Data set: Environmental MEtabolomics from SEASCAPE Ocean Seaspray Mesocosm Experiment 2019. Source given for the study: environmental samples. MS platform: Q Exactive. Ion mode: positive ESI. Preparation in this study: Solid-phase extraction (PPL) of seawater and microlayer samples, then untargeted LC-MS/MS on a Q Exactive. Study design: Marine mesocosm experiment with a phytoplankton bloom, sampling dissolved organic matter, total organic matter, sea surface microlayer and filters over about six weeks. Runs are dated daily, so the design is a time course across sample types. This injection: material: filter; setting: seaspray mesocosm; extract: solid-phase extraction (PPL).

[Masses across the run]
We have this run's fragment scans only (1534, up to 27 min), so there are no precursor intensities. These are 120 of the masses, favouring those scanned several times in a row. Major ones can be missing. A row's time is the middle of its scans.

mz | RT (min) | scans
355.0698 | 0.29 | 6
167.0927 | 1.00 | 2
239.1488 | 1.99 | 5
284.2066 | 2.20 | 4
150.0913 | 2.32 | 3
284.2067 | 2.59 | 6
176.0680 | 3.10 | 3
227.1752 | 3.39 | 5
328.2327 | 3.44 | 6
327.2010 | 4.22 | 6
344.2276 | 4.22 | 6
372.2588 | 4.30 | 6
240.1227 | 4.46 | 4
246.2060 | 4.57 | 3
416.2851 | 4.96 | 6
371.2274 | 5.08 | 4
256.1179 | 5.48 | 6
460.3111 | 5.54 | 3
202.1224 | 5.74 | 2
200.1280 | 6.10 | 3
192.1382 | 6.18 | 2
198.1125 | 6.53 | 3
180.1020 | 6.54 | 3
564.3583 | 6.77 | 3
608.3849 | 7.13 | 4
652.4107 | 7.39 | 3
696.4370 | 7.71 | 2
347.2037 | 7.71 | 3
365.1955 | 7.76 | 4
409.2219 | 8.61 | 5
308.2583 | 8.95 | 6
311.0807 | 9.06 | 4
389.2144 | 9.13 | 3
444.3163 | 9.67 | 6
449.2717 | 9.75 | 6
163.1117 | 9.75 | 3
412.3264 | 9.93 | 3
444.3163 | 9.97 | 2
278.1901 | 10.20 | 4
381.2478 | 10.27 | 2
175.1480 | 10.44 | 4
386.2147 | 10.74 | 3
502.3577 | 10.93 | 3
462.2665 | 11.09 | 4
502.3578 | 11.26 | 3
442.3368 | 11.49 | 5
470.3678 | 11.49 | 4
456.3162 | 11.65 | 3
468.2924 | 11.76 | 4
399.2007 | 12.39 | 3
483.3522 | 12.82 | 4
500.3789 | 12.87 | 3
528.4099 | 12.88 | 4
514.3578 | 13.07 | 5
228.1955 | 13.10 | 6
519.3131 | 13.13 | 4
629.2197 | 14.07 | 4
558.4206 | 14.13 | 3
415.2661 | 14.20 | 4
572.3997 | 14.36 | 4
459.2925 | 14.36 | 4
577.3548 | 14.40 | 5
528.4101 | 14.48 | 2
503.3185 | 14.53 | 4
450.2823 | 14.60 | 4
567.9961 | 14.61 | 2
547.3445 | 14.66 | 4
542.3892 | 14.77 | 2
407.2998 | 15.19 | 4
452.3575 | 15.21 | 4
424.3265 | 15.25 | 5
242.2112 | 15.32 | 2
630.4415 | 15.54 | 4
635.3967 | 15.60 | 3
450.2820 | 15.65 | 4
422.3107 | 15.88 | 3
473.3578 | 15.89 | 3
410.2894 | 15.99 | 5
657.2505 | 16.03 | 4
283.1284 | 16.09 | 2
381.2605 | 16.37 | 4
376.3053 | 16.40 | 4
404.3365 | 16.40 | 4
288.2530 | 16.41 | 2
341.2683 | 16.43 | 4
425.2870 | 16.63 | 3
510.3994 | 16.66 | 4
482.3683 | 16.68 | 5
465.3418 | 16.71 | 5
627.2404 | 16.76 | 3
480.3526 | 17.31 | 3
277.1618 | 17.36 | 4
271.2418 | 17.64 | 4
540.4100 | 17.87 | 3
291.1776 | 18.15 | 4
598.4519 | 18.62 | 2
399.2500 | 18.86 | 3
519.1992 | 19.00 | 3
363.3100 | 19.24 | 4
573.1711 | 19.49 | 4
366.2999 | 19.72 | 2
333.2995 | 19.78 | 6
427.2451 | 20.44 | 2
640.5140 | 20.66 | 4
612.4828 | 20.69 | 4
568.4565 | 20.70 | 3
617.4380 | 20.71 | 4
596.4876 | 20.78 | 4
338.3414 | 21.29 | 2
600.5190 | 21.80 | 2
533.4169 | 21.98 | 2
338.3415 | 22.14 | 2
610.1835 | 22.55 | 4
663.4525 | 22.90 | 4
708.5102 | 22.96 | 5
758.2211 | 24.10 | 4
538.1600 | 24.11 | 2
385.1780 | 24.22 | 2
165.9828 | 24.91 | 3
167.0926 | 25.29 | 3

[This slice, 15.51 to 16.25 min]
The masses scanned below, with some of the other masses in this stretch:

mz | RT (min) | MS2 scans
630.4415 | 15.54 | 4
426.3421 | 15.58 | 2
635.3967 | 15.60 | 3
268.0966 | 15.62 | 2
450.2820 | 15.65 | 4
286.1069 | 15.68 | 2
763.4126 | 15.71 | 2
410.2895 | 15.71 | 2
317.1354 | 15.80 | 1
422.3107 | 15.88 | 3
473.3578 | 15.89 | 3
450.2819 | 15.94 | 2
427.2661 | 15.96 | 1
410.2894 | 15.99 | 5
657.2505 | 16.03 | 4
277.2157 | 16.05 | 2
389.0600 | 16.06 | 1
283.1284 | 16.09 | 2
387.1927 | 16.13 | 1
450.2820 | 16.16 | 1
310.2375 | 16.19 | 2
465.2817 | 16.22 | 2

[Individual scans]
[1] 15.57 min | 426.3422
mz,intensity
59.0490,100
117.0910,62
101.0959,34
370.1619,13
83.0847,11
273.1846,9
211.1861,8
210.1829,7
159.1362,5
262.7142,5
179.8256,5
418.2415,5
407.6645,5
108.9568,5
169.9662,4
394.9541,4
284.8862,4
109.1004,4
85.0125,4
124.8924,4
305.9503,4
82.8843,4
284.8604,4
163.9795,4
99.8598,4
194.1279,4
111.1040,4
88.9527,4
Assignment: Ion C21H48NO7+, likely [M+NH4]+ of C21H44O7; structure open. (p = 0.92). Likely class: Organooxygen compounds. This scan alone may not settle the call.
Peaks: 59.0490: C3H7O+ | 83.0847: C6H11+ | 101.0959: C6H13O+ | 109.1004: C8H13+ | 117.0910: C6H13O2+
Ranked candidates for C21H44O7 [M+NH4]+: 0.09 CC(O)COC(C)COC(C)COC(C)COC(C)COC(C)COC(C)C (in silico) | 0.04 CC(C)OC(C)COC(C)COC(C)COC(C)COC(C)COC(C)CO | 0.87 something else

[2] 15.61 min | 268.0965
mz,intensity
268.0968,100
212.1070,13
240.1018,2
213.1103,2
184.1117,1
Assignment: The ion is C16H14NO3+. (p = 0.99). Likely class: Coumarins and derivatives.
Peaks: 184.1117: C13H14N+ loss of C3O3 | 212.1070: C14H14NO+ loss of C2O2 | 240.1018: C15H14NO2+ loss of CO | 268.0968: C16H14NO3+ precursor

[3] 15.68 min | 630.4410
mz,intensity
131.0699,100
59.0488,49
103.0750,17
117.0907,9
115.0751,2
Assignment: Ion C30H64NO12+, likely [M+NH4]+ of C30H60O12; structure open. (p = 0.96).
Peaks: 59.0488: C3H7O+ | 103.0750: C5H11O2+ | 117.0907: C6H13O2+ | 131.0699: C6H11O3+
Ranked candidates for C30H60O12 [M+NH4]+: 0.11 CC(O)COC(C)COC(C)COC(C)COC(C)COC(C)COC(C)COC(C)COC(C)COC(C)C(=O)O (in silico) | 0.04 CC(O)COC(C)COC(C)COC(C)COC(C)COC(C)COC(C)COC(C)COC(C)COCCC(=O)O | 0.85 something else

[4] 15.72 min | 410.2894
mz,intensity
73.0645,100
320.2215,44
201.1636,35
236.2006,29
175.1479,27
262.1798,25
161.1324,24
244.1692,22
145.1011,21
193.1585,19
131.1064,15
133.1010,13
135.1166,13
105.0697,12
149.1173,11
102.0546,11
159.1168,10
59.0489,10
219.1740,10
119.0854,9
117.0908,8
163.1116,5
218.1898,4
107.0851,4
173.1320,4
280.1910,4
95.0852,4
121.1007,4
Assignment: The ion is C23H40NO5+. (p = 0.96).
Peaks: 59.0489: C3H7O+ | 73.0645: C4H9O+ | 95.0852: C7H11+ | 102.0546: C4H8NO2+ | 105.0697: C8H9+ | 107.0851: C8H11+ | 117.0908: C6H13O2+ | 119.0854: C9H11+ | 131.1064: C7H15O2+ | 133.1010: C10H13+ | 135.1166: C10H15+ | 145.1011: C11H13+ | 149.1173: C7H17O3+ | 159.1168: C12H15+ | 161.1324: C12H17+ | 163.1116: C11H15O+ | 173.1320: C13H17+ | 175.1479: C13H19+ | 193.1585: C13H21O+ | 201.1636: C15H21+ | 218.1898: C15H24N+ loss of C8H16O5 | 219.1740: C15H23O+ loss of C8H17NO4 | 236.2006: C15H26NO+ loss of C8H14O4 | 262.1798: C16H24NO2+ loss of C7H16O3 | 280.1910: C16H26NO3+ loss of C7H14O2 | 320.2215: C19H30NO3+ loss of C4H10O2

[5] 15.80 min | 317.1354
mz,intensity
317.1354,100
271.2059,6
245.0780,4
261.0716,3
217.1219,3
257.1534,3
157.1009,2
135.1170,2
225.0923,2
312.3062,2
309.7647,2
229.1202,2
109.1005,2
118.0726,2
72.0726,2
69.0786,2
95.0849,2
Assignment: Tentative composition C16H22NaO5+.

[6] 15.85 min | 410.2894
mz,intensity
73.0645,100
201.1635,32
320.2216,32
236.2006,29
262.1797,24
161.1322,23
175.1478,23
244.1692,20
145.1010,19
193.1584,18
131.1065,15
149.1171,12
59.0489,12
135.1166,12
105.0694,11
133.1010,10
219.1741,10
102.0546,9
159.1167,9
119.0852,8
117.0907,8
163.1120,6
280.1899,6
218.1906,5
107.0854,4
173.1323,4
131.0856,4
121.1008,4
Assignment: The ion is C23H40NO5+. (p = 0.96).
Peaks: 59.0489: C3H7O+ | 73.0645: C4H9O+ | 102.0546: C4H8NO2+ | 105.0694: C8H9+ | 107.0854: C8H11+ | 117.0907: C6H13O2+ | 119.0852: C9H11+ | 131.1065: C7H15O2+ | 133.1010: C10H13+ | 135.1166: C10H15+ | 145.1010: C11H13+ | 149.1171: C7H17O3+ | 159.1167: C12H15+ | 161.1322: C12H17+ | 163.1120: C11H15O+ | 175.1478: C13H19+ | 193.1584: C13H21O+ | 201.1635: C15H21+ | 218.1906: C15H24N+ loss of C8H16O5 | 219.1741: C15H23O+ loss of C8H17NO4 | 236.2006: C15H26NO+ loss of C8H14O4 | 262.1797: C16H24NO2+ loss of C7H16O3 | 280.1899: C16H26NO3+ loss of C7H14O2 | 320.2216: C19H30NO3+ loss of C4H10O2

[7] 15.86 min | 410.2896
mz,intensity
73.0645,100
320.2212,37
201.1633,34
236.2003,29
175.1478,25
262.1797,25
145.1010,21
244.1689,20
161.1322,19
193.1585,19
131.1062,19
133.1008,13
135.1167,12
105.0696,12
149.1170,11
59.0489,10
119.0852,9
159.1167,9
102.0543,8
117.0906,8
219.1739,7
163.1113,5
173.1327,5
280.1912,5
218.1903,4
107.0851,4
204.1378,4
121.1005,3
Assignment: The ion is C23H40NO5+. (p = 0.96).
Peaks: 59.0489: C3H7O+ | 73.0645: C4H9O+ | 102.0543: C4H8NO2+ | 105.0696: C8H9+ | 107.0851: C8H11+ | 117.0906: C6H13O2+ | 119.0852: C9H11+ | 131.1062: C7H15O2+ | 133.1008: C10H13+ | 135.1167: C10H15+ | 145.1010: C11H13+ | 149.1170: C7H17O3+ | 159.1167: C12H15+ | 161.1322: C12H17+ | 163.1113: C11H15O+ | 173.1327: C13H17+ | 175.1478: C13H19+ | 193.1585: C13H21O+ | 201.1633: C15H21+ | 218.1903: C15H24N+ loss of C8H16O5 | 219.1739: C15H23O+ loss of C8H17NO4 | 236.2003: C15H26NO+ loss of C8H14O4 | 262.1797: C16H24NO2+ loss of C7H16O3 | 280.1912: C16H26NO3+ loss of C7H14O2 | 320.2212: C19H30NO3+ loss of C4H10O2

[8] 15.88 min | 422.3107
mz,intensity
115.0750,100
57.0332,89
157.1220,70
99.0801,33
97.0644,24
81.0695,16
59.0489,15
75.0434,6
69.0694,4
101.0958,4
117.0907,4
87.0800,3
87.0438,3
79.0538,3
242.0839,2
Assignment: Ion C21H44NO7+, likely [M+NH4]+ of C21H40O7; structure open. (p = 0.92).
Peaks: 57.0332: C3H5O+ | 59.0489: C3H7O+ | 69.0694: C5H9+ | 75.0434: C3H7O2+ | 81.0695: C6H9+ | 97.0644: C6H9O+ | 99.0801: C6H11O+ | 115.0750: C6H11O2+ | 157.1220: C9H17O2+

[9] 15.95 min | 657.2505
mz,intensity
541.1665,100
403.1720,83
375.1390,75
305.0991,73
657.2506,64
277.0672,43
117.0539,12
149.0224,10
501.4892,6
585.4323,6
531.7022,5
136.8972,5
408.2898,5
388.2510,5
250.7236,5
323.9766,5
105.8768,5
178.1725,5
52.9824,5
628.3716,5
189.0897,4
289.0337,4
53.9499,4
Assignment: Ion C32H42NaO13+, likely [M+Na]+ of C32H42O13; structure open. (p = 0.92).
Peaks: 117.0539: C5H9O3+ | 149.0224: C8H5O3+ | 189.0897: C12H13O2+ | 277.0672: C12H14NaO6+ | 289.0337: C14H9O7+ | 305.0991: C14H18NaO6+ | 403.1720: C20H28NaO7+ | 541.1665: C26H30NaO11+ loss of C6H12O2 | 657.2506: C32H42NaO13+ precursor

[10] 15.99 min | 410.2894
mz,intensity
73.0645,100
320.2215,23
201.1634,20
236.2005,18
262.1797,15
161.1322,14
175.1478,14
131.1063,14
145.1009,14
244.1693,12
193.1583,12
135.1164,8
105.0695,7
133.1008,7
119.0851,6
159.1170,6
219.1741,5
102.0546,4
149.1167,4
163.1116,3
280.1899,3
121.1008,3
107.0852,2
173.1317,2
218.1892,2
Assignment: The ion is C23H40NO5+. (p = 0.96).
Peaks: 73.0645: C4H9O+ | 102.0546: C4H8NO2+ | 105.0695: C8H9+ | 119.0851: C9H11+ | 131.1063: C7H15O2+ | 133.1008: C10H13+ | 135.1164: C10H15+ | 145.1009: C11H13+ | 159.1170: C12H15+ | 161.1322: C12H17+ | 175.1478: C13H19+ | 193.1583: C13H21O+ | 201.1634: C15H21+ | 219.1741: C15H23O+ loss of C8H17NO4 | 236.2005: C15H26NO+ loss of C8H14O4 | 262.1797: C16H24NO2+ loss of C7H16O3 | 320.2215: C19H30NO3+ loss of C4H10O2

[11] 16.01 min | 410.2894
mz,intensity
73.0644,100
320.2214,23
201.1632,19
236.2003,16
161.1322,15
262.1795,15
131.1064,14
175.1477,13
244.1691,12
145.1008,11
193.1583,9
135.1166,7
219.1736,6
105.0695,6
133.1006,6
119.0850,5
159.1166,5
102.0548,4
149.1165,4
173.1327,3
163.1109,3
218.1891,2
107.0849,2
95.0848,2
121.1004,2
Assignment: The ion is C23H40NO5+. (p = 0.96).
Peaks: 73.0644: C4H9O+ | 105.0695: C8H9+ | 119.0850: C9H11+ | 131.1064: C7H15O2+ | 133.1006: C10H13+ | 135.1166: C10H15+ | 145.1008: C11H13+ | 159.1166: C12H15+ | 161.1322: C12H17+ | 175.1477: C13H19+ | 193.1583: C13H21O+ | 201.1632: C15H21+ | 219.1736: C15H23O+ loss of C8H17NO4 | 236.2003: C15H26NO+ loss of C8H14O4 | 262.1795: C16H24NO2+ loss of C7H16O3 | 320.2214: C19H30NO3+ loss of C4H10O2

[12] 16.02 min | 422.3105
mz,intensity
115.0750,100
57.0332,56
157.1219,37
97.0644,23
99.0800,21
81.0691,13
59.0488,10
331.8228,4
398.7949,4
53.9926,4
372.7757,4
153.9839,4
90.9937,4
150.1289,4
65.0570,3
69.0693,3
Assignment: Ion C21H44NO7+, likely [M+NH4]+ of C21H40O7; structure open. (p = 0.91).
Peaks: 57.0332: C3H5O+ | 59.0488: C3H7O+ | 81.0691: C6H9+ | 97.0644: C6H9O+ | 99.0800: C6H11O+ | 115.0750: C6H11O2+ | 157.1219: C9H17O2+

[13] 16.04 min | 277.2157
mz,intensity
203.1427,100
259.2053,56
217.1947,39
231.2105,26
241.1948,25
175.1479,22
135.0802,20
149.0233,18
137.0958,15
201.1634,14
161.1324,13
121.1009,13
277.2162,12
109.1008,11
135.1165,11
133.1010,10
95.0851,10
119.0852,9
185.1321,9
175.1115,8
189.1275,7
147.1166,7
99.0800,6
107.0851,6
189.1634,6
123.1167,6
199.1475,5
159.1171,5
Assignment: The ion is C18H29O2+. (p = 1.00).
Peaks: 95.0851: C7H11+ loss of C11H18O2 | 99.0800: C6H11O+ loss of C12H18O | 107.0851: C8H11+ loss of C10H18O2 | 109.1008: C8H13+ loss of C10H16O2 | 119.0852: C9H11+ loss of C9H18O2 | 121.1009: C9H13+ loss of C9H16O2 | 123.1167: C9H15+ loss of C9H14O2 | 133.1010: C10H13+ loss of C8H16O2 | 135.0802: C9H11O+ loss of C9H18O | 135.1165: C10H15+ loss of C8H14O2 | 137.0958: C9H13O+ loss of C9H16O | 147.1166: C11H15+ loss of C7H14O2 | 159.1171: C12H15+ loss of C6H14O2 | 161.1324: C12H17+ loss of C6H12O2 | 175.1115: C12H15O+ loss of C6H14O | 175.1479: C13H19+ loss of C5H10O2 | 189.1275: C13H17O+ loss of C5H12O | 189.1634: C14H21+ loss of C4H8O2 | 199.1475: C15H19+ | 201.1634: C15H21+ loss of C3H8O2 | 203.1427: C14H19O+ loss of C4H10O | 217.1947: C16H25+ loss of C2H4O2 | 231.2105: C17H27+ loss of CH2O2 | 241.1948: C18H25+ loss of 2 H2O | 259.2053: C18H27O+ loss of H2O | 277.2162: C18H29O2+ precursor

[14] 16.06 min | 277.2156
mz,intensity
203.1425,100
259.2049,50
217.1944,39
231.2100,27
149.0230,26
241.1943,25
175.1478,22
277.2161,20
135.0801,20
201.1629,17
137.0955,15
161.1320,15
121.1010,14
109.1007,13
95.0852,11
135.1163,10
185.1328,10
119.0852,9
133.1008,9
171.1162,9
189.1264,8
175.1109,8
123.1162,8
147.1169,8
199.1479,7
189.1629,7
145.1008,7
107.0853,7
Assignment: The ion is C18H29O2+. (p = 1.00).
Peaks: 95.0852: C7H11+ loss of C11H18O2 | 107.0853: C8H11+ loss of C10H18O2 | 109.1007: C8H13+ loss of C10H16O2 | 119.0852: C9H11+ loss of C9H18O2 | 121.1010: C9H13+ loss of C9H16O2 | 123.1162: C9H15+ loss of C9H14O2 | 133.1008: C10H13+ loss of C8H16O2 | 135.0801: C9H11O+ loss of C9H18O | 135.1163: C10H15+ loss of C8H14O2 | 137.0955: C9H13O+ loss of C9H16O | 145.1008: C11H13+ loss of C7H16O2 | 147.1169: C11H15+ loss of C7H14O2 | 161.1320: C12H17+ loss of C6H12O2 | 175.1109: C12H15O+ loss of C6H14O | 175.1478: C13H19+ loss of C5H10O2 | 189.1264: C13H17O+ loss of C5H12O | 189.1629: C14H21+ loss of C4H8O2 | 199.1479: C15H19+ | 201.1629: C15H21+ loss of C3H8O2 | 203.1425: C14H19O+ loss of C4H10O | 217.1944: C16H25+ loss of C2H4O2 | 231.2100: C17H27+ loss of CH2O2 | 241.1943: C18H25+ loss of 2 H2O | 259.2049: C18H27O+ loss of H2O | 277.2161: C18H29O2+ precursor

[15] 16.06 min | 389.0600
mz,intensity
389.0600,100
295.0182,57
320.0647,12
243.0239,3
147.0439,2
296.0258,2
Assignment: Candidate ion formulas, none certain: C13H19NaO10P+, score 0.55. If right, neutral C13H19O10P, [M+Na]+. Under C13H19NaO10P+: peaks explained: 295.0182 C7H13NaO9P+, 243.0239 C4H13NaO8P+.

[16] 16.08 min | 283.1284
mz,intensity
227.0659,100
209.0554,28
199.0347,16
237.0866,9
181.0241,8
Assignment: Ion C13H19N2O5+, likely [M+H]+ of C13H18N2O5; structure open. (p = 0.99).
Peaks: 181.0241: C7H5N2O4+ loss of C6H14O | 199.0347: C7H7N2O5+ loss of C6H12 | 209.0554: C9H9N2O4+ loss of C4H10O | 227.0659: C9H11N2O5+ loss of C4H8 | 237.0866: C11H13N2O4+ loss of C2H6O
Ranked candidates for C13H18N2O5 [M+H]+: 0.37 diethyl 2-amino-6-ethoxypyridine-3,5-dicarboxylate, CCOC(=O)c1cc(C(=O)OCC)c(OCC)nc1N | 0.63 something else

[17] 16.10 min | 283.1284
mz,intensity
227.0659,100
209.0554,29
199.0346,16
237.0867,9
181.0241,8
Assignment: Ion C13H19N2O5+, likely [M+H]+ of C13H18N2O5; structure open. (p = 0.99).
Peaks: 181.0241: C7H5N2O4+ loss of C6H14O | 199.0346: C7H7N2O5+ loss of C6H12 | 209.0554: C9H9N2O4+ loss of C4H10O | 227.0659: C9H11N2O5+ loss of C4H8 | 237.0867: C11H13N2O4+ loss of C2H6O
Ranked candidates for C13H18N2O5 [M+H]+: 0.37 diethyl 2-amino-6-ethoxypyridine-3,5-dicarboxylate, CCOC(=O)c1cc(C(=O)OCC)c(OCC)nc1N | 0.63 something else

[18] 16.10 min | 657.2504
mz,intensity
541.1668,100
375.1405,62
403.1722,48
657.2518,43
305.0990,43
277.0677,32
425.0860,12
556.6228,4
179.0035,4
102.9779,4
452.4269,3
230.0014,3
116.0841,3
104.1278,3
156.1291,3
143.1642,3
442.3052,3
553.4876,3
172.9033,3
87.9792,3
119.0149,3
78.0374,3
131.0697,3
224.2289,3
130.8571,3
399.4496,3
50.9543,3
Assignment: Ion C32H42NaO13+, likely [M+Na]+ of C32H42O13; structure open. (p = 0.92).
Peaks: 277.0677: C12H14NaO6+ | 305.0990: C14H18NaO6+ | 375.1405: C18H24NaO7+ | 403.1722: C20H28NaO7+ | 541.1668: C26H30NaO11+ loss of C6H12O2 | 657.2518: C32H42NaO13+ precursor

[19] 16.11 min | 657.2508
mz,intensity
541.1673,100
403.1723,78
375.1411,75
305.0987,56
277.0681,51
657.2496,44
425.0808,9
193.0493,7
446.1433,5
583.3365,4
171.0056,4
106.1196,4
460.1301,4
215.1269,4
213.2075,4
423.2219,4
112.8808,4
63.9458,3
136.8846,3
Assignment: Ion C32H42NaO13+, likely [M+Na]+ of C32H42O13; structure open. (p = 0.93).
Peaks: 193.0493: C10H9O4+ | 277.0681: C12H14NaO6+ | 305.0987: C14H18NaO6+ | 375.1411: C18H24NaO7+ | 403.1723: C20H28NaO7+ | 541.1673: C26H30NaO11+ loss of C6H12O2 | 657.2496: C32H42NaO13+ precursor

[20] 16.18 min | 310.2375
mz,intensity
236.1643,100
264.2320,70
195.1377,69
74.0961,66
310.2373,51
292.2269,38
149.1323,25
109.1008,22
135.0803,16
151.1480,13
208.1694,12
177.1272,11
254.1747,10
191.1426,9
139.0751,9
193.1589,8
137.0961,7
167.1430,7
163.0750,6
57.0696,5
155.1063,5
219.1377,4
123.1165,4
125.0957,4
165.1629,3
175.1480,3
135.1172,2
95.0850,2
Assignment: Ion C18H32NO3+, likely [M+H]+ of C18H31NO3; structure open. (p = 0.92).
Peaks: 57.0696: C4H9+ | 74.0961: C4H12N+ | 109.1008: C8H13+ | 123.1165: C9H15+ loss of C9H17NO3 | 135.0803: C9H11O+ loss of C9H21NO2 | 137.0961: C9H13O+ loss of C9H19NO2 | 139.0751: C8H11O2+ loss of C10H21NO | 149.1323: C11H17+ loss of C7H15NO3 | 151.1480: C11H19+ loss of C7H13NO3 | 155.1063: C9H15O2+ loss of C9H17NO | 163.0750: C10H11O2+ | 167.1430: C11H19O+ loss of C7H13NO2 | 177.1272: C12H17O+ loss of C6H15NO2 | 191.1426: C13H19O+ loss of C5H13NO2 | 193.1589: C13H21O+ loss of C5H11NO2 | 195.1377: C12H19O2+ loss of C6H13NO | 208.1694: C13H22NO+ loss of C5H10O2 | 236.1643: C14H22NO2+ loss of C4H10O | 254.1747: C14H24NO3+ loss of C4H8 | 264.2320: C17H30NO+ loss of CH2O2 | 292.2269: C18H30NO2+ loss of H2O | 310.2373: C18H32NO3+ precursor

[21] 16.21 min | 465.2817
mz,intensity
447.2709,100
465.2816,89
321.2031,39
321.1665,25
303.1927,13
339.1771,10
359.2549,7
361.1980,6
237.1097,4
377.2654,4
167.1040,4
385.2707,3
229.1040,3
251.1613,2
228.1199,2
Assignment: Ion C24H42NaO7+, likely [M+Na]+ of C24H42O7; structure open. (p = 0.98).
Peaks: 237.1097: C11H18NaO4+ | 303.1927: C17H28NaO3+ loss of C7H14O4 | 321.1665: C16H26NaO5+ loss of C8H16O2 | 321.2031: C17H30NaO4+ loss of C7H12O3 | 339.1771: C16H28NaO6+ loss of C8H14O | 359.2549: C21H36NaO3+ loss of C3H6O4 | 361.1980: C19H30NaO5+ loss of C5H12O2 | 447.2709: C24H40NaO6+ loss of H2O | 465.2816: C24H42NaO7+ precursor

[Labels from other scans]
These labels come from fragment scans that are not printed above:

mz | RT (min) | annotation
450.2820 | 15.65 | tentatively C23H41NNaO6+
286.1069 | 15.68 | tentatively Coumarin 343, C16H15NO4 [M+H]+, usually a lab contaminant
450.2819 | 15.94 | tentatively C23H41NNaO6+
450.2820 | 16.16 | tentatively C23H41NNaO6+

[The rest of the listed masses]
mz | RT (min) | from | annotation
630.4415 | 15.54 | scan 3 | probably C30H60O12 [M+NH4]+
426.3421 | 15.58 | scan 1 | probably C21H44O7 [M+NH4]+
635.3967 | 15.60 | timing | probably [M+Na]+ of the molecule that gives 630.4415 (C30H60O12)
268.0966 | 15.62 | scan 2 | C16H14NO3+
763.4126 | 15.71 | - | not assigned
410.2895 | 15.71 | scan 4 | C23H40NO5+
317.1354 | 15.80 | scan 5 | tentatively C16H22NaO5+
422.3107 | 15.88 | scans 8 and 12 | probably C21H40O7 [M+NH4]+
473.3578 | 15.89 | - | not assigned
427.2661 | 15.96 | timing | probably [M+Na]+ of the molecule that gives 422.3107 (C21H40O7)
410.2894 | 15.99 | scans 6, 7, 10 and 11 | C23H40NO5+
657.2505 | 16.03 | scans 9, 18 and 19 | probably C32H42O13 [M+Na]+
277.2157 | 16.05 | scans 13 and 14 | C18H29O2+
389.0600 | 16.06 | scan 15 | not assigned
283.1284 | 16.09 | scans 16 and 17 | probably C13H18N2O5 [M+H]+
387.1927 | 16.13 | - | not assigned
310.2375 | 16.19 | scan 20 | probably C18H31NO3 [M+H]+
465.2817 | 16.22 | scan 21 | probably C24H42O7 [M+Na]+

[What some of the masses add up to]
- At 15.54 min, 2 masses probably come from one molecule, C30H60O12: 630.4415 [M+NH4]+ and 635.3967 [M+Na]+.
- At 15.88 min, 2 masses probably come from one molecule, C21H40O7: 422.3107 [M+NH4]+ and 427.2661 [M+Na]+.